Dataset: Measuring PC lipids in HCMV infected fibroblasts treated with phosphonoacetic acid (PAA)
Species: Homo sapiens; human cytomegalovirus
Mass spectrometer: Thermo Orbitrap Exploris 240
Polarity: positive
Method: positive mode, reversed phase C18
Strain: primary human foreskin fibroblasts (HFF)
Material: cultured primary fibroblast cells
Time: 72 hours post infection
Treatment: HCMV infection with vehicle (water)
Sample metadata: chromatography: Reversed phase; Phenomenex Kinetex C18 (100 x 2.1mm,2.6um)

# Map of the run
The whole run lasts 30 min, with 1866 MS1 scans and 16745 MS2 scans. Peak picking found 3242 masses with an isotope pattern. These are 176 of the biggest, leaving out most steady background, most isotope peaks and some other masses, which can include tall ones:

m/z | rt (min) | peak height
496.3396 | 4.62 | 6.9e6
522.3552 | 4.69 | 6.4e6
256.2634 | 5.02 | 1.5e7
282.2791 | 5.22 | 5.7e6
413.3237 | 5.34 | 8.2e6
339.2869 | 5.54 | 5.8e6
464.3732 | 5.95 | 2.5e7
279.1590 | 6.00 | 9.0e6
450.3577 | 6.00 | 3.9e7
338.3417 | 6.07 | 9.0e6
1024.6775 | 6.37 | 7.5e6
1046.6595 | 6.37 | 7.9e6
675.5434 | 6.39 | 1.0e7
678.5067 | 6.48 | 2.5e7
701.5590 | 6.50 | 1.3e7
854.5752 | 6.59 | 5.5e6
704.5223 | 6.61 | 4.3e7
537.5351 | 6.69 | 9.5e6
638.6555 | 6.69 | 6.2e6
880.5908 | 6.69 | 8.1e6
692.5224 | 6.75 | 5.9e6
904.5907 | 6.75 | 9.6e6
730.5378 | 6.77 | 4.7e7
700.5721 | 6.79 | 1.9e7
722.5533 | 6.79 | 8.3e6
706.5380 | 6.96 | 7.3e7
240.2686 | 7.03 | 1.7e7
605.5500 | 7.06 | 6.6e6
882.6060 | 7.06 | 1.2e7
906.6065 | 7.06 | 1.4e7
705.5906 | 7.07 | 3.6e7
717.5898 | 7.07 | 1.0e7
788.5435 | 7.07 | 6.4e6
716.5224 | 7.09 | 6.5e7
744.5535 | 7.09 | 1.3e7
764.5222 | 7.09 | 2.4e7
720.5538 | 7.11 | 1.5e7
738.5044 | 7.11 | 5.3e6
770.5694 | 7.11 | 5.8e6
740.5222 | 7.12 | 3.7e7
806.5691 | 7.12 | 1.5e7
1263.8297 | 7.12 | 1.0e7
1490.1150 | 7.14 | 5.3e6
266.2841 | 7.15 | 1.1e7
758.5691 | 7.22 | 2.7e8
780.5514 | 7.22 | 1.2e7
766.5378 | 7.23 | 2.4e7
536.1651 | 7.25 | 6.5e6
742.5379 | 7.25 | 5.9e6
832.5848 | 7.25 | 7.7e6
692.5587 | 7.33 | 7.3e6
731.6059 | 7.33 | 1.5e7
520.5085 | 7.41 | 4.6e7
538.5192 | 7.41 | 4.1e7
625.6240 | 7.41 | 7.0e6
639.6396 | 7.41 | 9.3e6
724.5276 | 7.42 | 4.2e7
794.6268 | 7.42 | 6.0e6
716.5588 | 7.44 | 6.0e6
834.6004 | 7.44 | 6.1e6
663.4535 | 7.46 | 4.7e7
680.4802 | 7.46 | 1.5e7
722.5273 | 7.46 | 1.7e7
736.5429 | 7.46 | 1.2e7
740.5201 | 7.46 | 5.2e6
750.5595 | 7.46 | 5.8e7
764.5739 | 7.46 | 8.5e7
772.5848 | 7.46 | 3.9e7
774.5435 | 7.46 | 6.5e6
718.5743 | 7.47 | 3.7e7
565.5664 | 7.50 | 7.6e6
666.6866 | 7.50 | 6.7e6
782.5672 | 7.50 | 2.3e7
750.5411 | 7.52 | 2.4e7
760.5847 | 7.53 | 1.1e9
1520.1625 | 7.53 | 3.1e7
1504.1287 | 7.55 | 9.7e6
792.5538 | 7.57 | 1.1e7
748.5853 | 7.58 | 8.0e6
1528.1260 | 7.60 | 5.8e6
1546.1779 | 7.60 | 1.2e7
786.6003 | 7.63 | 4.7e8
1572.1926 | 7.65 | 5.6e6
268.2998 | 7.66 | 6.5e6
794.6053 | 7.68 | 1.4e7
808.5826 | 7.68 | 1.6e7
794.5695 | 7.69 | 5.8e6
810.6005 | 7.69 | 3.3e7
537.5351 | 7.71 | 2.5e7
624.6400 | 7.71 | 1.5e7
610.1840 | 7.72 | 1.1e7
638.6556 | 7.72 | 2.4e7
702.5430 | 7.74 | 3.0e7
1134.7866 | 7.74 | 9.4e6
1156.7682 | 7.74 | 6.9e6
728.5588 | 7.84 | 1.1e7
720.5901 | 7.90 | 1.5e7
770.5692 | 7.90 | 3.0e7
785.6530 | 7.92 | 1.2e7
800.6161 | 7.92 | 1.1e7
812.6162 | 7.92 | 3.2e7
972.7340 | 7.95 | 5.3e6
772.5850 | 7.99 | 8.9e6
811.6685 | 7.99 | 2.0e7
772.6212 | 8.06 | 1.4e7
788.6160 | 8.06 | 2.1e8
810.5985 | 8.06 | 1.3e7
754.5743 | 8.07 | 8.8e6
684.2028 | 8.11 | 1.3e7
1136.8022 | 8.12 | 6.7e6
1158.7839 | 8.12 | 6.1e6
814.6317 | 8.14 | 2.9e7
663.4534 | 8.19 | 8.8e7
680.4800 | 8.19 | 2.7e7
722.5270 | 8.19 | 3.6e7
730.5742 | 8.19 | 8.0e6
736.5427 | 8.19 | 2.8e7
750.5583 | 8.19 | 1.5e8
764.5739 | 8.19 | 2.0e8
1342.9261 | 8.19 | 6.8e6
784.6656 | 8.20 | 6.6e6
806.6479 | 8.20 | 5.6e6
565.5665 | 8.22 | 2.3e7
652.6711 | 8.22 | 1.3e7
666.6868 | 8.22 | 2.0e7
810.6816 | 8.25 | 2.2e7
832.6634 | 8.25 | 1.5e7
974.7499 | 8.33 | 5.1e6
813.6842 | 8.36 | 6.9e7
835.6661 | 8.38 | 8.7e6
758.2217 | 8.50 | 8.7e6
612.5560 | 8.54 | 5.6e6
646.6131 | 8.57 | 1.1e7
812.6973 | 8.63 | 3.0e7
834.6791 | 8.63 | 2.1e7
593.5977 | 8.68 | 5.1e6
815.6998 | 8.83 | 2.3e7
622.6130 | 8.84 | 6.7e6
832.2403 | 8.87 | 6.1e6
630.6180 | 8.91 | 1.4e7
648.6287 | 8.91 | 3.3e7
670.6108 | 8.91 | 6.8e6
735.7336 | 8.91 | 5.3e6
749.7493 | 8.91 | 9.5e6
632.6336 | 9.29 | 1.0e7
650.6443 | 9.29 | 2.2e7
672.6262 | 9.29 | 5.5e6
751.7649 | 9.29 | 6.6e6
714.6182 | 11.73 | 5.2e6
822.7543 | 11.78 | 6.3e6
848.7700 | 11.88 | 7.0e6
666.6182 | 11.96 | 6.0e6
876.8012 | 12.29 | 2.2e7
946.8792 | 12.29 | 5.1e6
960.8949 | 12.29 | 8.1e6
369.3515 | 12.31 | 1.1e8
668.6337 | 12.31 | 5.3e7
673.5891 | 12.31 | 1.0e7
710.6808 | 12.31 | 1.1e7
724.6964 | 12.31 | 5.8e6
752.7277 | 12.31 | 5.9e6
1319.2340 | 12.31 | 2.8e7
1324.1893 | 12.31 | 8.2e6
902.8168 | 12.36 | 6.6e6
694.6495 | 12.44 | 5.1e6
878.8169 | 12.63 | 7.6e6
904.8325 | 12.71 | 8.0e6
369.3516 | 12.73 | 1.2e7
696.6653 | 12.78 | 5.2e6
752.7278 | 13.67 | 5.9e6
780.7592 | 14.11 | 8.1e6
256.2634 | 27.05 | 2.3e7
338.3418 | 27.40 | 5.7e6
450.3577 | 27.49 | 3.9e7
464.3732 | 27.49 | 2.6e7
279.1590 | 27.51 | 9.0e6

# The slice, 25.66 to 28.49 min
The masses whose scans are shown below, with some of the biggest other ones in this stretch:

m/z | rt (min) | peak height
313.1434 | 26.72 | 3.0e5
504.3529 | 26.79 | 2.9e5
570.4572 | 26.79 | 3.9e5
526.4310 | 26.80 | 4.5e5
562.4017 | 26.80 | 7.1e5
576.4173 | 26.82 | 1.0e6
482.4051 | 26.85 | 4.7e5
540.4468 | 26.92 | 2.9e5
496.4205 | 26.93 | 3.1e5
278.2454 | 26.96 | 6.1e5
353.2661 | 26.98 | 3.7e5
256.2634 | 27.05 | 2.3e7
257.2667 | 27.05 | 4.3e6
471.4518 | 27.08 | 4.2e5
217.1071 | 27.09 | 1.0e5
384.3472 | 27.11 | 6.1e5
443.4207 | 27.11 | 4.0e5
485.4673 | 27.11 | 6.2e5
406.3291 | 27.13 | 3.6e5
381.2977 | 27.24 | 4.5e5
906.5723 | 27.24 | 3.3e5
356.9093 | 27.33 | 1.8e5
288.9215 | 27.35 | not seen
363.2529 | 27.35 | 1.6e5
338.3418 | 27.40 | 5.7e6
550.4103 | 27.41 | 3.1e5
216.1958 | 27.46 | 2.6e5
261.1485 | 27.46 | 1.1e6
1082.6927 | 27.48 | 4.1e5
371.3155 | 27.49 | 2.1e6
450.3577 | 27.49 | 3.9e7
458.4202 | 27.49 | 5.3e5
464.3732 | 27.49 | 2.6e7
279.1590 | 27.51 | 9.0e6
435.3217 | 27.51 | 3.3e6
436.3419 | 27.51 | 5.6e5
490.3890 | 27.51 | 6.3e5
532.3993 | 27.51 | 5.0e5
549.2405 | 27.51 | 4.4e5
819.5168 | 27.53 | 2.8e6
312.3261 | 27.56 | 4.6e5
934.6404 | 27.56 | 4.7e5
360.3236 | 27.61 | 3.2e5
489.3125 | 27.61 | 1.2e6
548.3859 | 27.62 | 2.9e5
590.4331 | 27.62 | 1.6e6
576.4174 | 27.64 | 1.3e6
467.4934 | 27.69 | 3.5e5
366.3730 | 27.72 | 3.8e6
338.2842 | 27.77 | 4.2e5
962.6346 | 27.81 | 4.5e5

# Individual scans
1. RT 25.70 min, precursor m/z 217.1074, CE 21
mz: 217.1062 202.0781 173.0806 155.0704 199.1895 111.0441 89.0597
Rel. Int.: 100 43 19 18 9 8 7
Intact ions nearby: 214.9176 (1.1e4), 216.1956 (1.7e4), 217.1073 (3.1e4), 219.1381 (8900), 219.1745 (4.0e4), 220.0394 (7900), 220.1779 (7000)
Best ion formula, uncertain: C10H17O5+. A better scan would help confirm this.

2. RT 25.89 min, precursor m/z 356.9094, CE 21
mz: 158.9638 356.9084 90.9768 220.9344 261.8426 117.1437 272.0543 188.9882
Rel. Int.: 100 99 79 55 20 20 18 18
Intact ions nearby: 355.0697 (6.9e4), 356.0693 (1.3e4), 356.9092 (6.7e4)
Likely inorganic or metal-containing ion.

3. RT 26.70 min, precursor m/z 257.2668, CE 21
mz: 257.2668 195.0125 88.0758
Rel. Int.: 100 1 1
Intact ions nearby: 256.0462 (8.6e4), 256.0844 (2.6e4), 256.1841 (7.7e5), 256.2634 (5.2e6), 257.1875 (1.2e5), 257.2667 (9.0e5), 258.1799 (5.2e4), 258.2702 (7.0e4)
Best ion formula, uncertain: C16H34NO+. What was isolated is the M+1 isotope of that ion.

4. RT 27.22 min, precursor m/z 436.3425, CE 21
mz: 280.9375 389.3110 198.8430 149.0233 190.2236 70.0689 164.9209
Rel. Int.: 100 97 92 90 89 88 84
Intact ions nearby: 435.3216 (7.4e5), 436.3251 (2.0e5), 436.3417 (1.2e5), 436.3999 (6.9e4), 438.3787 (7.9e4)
Best ion formula, uncertain: C26H46NO4+. A better scan would help confirm this. Much of the strong signal is not assigned to this ion. The spectrum may be mixed.

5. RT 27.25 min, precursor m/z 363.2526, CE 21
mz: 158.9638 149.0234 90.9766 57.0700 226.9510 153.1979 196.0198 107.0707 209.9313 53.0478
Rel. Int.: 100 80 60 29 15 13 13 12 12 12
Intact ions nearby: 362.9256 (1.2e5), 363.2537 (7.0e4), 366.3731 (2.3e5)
No confident formula. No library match. The spectrum may be mixed.

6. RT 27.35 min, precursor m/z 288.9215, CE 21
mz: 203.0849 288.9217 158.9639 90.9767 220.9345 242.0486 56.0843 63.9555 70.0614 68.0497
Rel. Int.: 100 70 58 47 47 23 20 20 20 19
Likely inorganic or metal-containing ion.

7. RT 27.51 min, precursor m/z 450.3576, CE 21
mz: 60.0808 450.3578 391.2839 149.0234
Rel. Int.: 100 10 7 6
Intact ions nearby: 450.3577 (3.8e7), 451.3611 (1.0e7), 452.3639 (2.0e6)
The ion is C27H48NO4+.
Annotated peaks: 450.3578 C27H48NO4+ (precursor) | 391.2839 C24H39O4+ | 149.0234 C8H5O3+ | 60.0808 C3H10N+

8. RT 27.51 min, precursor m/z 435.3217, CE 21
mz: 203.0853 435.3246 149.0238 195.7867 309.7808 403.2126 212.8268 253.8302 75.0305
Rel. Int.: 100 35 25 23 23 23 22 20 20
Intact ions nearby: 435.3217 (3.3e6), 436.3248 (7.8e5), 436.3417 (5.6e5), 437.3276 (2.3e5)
Tentative formulas, best first: C25H43N2O4+ 0.12. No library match.

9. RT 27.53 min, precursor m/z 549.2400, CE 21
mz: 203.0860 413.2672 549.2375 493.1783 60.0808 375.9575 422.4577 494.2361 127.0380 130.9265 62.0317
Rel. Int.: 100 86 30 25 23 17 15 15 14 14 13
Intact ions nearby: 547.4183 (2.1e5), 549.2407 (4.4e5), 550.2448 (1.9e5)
Losses from the precursor: C4H8 to 493.1783. No confident formula. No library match.

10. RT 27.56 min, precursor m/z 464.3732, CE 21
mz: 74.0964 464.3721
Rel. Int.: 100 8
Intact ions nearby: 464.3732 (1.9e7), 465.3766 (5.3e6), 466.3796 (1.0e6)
Best ion formula, uncertain: C28H50NO4+.
Annotated peaks: 464.3721 C28H50NO4+ (precursor) | 74.0964 C4H12N+

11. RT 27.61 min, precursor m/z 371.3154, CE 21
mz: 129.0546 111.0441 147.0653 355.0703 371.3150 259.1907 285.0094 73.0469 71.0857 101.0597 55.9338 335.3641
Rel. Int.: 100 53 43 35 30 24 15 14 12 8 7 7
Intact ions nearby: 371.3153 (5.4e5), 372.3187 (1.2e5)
[M+H]+ of C22H42O4. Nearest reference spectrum Di(2-ethylhexyl) adipate, CCCCC(CC)COC(=O)CCCCC(=O)OCC(CC)CCCC; the fit is partial, so an isomer is as likely.
Annotated peaks: 371.3150 C22H43O4+ (precursor) | 259.1907 C14H27O4+ | 147.0653 C6H11O4+ | 129.0546 C6H9O3+ | 111.0441 C6H7O2+ | 101.0597 C5H9O2+ | 71.0857 C5H11+

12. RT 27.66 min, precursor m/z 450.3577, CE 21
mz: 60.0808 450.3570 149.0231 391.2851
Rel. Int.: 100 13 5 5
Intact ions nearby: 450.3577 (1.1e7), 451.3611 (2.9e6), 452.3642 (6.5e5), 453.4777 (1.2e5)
The ion is C27H48NO4+.
Annotated peaks: 450.3570 C27H48NO4+ (precursor) | 391.2851 C24H39O4+ | 149.0231 C8H5O3+ | 60.0808 C3H10N+

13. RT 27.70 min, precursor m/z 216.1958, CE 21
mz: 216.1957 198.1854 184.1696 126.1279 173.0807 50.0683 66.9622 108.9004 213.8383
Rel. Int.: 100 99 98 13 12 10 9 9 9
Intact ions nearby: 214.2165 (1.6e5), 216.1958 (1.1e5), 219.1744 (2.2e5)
Ion C12H26NO2+, likely [M+H]+ of C12H25NO2; structure open.
Annotated peaks: 216.1957 C12H26NO2+ (precursor) | 198.1854 C12H24NO+ | 184.1696 C11H22NO+ | 126.1279 C8H16N+

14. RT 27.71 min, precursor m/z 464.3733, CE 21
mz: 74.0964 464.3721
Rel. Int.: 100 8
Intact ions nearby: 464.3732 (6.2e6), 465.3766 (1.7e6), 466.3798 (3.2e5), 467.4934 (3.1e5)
Best ion formula, uncertain: C28H50NO4+.
Annotated peaks: 464.3721 C28H50NO4+ (precursor) | 74.0964 C4H12N+

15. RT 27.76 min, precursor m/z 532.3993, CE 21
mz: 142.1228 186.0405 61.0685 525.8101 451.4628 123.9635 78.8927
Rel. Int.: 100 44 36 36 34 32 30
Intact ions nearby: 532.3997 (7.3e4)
Best ion formula, uncertain: C32H54NO5+. Much of the strong signal is not assigned to this ion.

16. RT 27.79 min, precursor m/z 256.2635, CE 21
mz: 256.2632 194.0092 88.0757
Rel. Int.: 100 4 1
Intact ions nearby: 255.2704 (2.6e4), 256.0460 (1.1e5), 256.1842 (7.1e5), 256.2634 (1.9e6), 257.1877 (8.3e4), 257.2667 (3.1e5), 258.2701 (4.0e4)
The ion is C16H34NO+. A better scan would help confirm this.

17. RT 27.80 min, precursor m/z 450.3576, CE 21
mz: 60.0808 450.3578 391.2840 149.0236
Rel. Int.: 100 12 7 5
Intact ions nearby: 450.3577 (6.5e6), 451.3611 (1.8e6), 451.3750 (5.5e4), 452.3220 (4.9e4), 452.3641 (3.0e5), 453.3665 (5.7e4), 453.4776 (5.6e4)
The ion is C27H48NO4+.
Annotated peaks: 450.3578 C27H48NO4+ (precursor) | 391.2840 C24H39O4+ | 149.0236 C8H5O3+ | 60.0808 C3H10N+

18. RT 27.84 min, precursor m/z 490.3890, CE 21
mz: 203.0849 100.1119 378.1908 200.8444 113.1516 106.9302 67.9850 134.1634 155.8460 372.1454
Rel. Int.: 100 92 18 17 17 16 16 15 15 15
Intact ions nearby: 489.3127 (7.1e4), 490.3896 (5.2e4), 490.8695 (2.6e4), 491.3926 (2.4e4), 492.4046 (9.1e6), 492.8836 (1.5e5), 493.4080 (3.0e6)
The ion is C30H52NO4+.
Annotated peaks: 203.0849 C16H11+ | 100.1119 C6H14N+

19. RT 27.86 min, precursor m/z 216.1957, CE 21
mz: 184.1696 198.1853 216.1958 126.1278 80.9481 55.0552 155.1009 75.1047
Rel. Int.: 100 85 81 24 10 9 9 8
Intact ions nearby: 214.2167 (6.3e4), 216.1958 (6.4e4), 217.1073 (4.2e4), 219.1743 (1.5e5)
Ion C12H26NO2+, likely [M+H]+ of C12H25NO2; structure open.
Annotated peaks: 216.1958 C12H26NO2+ (precursor) | 198.1853 C12H24NO+ | 184.1696 C11H22NO+ | 126.1278 C8H16N+ | 55.0552 C4H7+

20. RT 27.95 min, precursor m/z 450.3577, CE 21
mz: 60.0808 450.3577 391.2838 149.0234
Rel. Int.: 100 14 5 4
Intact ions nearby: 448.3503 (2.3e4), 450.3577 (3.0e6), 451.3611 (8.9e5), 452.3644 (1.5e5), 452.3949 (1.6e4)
The ion is C27H48NO4+.
Annotated peaks: 450.3577 C27H48NO4+ (precursor) | 391.2838 C24H39O4+ | 149.0234 C8H5O3+ | 60.0808 C3H10N+

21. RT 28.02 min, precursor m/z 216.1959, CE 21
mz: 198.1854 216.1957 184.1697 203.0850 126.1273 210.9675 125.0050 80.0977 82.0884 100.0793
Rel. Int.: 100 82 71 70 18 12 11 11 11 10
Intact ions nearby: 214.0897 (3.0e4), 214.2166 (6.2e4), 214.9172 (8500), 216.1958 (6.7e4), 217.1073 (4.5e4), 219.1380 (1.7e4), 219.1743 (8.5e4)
Ion C12H26NO2+, likely [M+H]+ of C12H25NO2; structure open.
Annotated peaks: 216.1957 C12H26NO2+ (precursor) | 198.1854 C12H24NO+ | 184.1697 C11H22NO+ | 126.1273 C8H16N+

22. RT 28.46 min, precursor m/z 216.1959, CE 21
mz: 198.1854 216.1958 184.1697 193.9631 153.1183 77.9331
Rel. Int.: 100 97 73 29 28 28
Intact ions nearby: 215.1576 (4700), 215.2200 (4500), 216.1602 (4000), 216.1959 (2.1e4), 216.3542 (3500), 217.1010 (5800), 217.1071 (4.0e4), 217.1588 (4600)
The ion is C12H26NO2+.
Annotated peaks: 216.1958 C12H26NO2+ (precursor) | 198.1854 C12H24NO+ | 184.1697 C11H22NO+

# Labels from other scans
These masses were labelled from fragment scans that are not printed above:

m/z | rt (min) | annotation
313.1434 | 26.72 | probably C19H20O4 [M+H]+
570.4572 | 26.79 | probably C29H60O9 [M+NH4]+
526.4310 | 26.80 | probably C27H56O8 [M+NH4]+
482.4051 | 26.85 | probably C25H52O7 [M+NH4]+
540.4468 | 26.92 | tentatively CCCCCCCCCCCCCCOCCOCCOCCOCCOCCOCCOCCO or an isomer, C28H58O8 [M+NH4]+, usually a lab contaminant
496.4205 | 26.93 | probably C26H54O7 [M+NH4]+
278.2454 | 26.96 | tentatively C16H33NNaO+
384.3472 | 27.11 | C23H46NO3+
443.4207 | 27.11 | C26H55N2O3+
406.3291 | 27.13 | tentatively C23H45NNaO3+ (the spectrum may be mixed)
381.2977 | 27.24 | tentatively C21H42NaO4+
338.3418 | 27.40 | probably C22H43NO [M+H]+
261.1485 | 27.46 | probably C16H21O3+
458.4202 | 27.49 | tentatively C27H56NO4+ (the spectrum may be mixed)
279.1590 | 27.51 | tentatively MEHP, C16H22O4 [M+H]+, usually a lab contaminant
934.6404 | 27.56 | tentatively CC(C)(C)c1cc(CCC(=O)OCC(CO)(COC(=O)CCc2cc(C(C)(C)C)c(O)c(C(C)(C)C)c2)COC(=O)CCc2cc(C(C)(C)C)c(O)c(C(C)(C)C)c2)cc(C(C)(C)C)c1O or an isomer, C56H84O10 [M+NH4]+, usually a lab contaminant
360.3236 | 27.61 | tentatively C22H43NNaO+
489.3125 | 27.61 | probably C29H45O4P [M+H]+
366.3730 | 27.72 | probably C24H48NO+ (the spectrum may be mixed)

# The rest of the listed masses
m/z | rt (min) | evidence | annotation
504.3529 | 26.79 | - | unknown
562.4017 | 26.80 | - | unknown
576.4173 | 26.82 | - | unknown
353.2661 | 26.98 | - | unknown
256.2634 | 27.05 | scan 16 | probably C16H34NO+
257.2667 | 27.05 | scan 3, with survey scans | probably an isotope peak of 256.2634
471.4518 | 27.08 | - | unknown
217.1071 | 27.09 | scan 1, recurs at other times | tentatively C10H17O5+ (perhaps background, or a peak's tail)
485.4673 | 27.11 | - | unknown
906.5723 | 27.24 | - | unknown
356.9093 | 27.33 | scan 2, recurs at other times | probably an inorganic or metal-containing ion (perhaps background, or a peak's tail)
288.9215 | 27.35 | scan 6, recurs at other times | probably an inorganic or metal-containing ion (not in the survey scan, so doubtful) (perhaps background, or a peak's tail)
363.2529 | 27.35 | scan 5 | unknown
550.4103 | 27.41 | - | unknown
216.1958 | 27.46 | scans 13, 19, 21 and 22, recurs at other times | probably C12H25NO2 [M+H]+ (perhaps background, or a peak's tail)
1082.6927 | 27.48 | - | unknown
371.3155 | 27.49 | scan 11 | tentatively Di(2-ethylhexyl) adipate or an isomer, C22H42O4 [M+H]+, usually a lab contaminant
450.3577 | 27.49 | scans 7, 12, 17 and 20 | C27H48NO4+
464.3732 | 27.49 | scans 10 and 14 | tentatively C28H50NO4+
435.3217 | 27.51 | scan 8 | unknown
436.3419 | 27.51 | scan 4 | tentatively C26H46NO4+ (the spectrum may be mixed)
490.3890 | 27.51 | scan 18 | C30H52NO4+
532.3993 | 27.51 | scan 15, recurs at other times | tentatively C32H54NO5+ (the spectrum may be mixed) (perhaps background, or a peak's tail)
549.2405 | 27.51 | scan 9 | unknown
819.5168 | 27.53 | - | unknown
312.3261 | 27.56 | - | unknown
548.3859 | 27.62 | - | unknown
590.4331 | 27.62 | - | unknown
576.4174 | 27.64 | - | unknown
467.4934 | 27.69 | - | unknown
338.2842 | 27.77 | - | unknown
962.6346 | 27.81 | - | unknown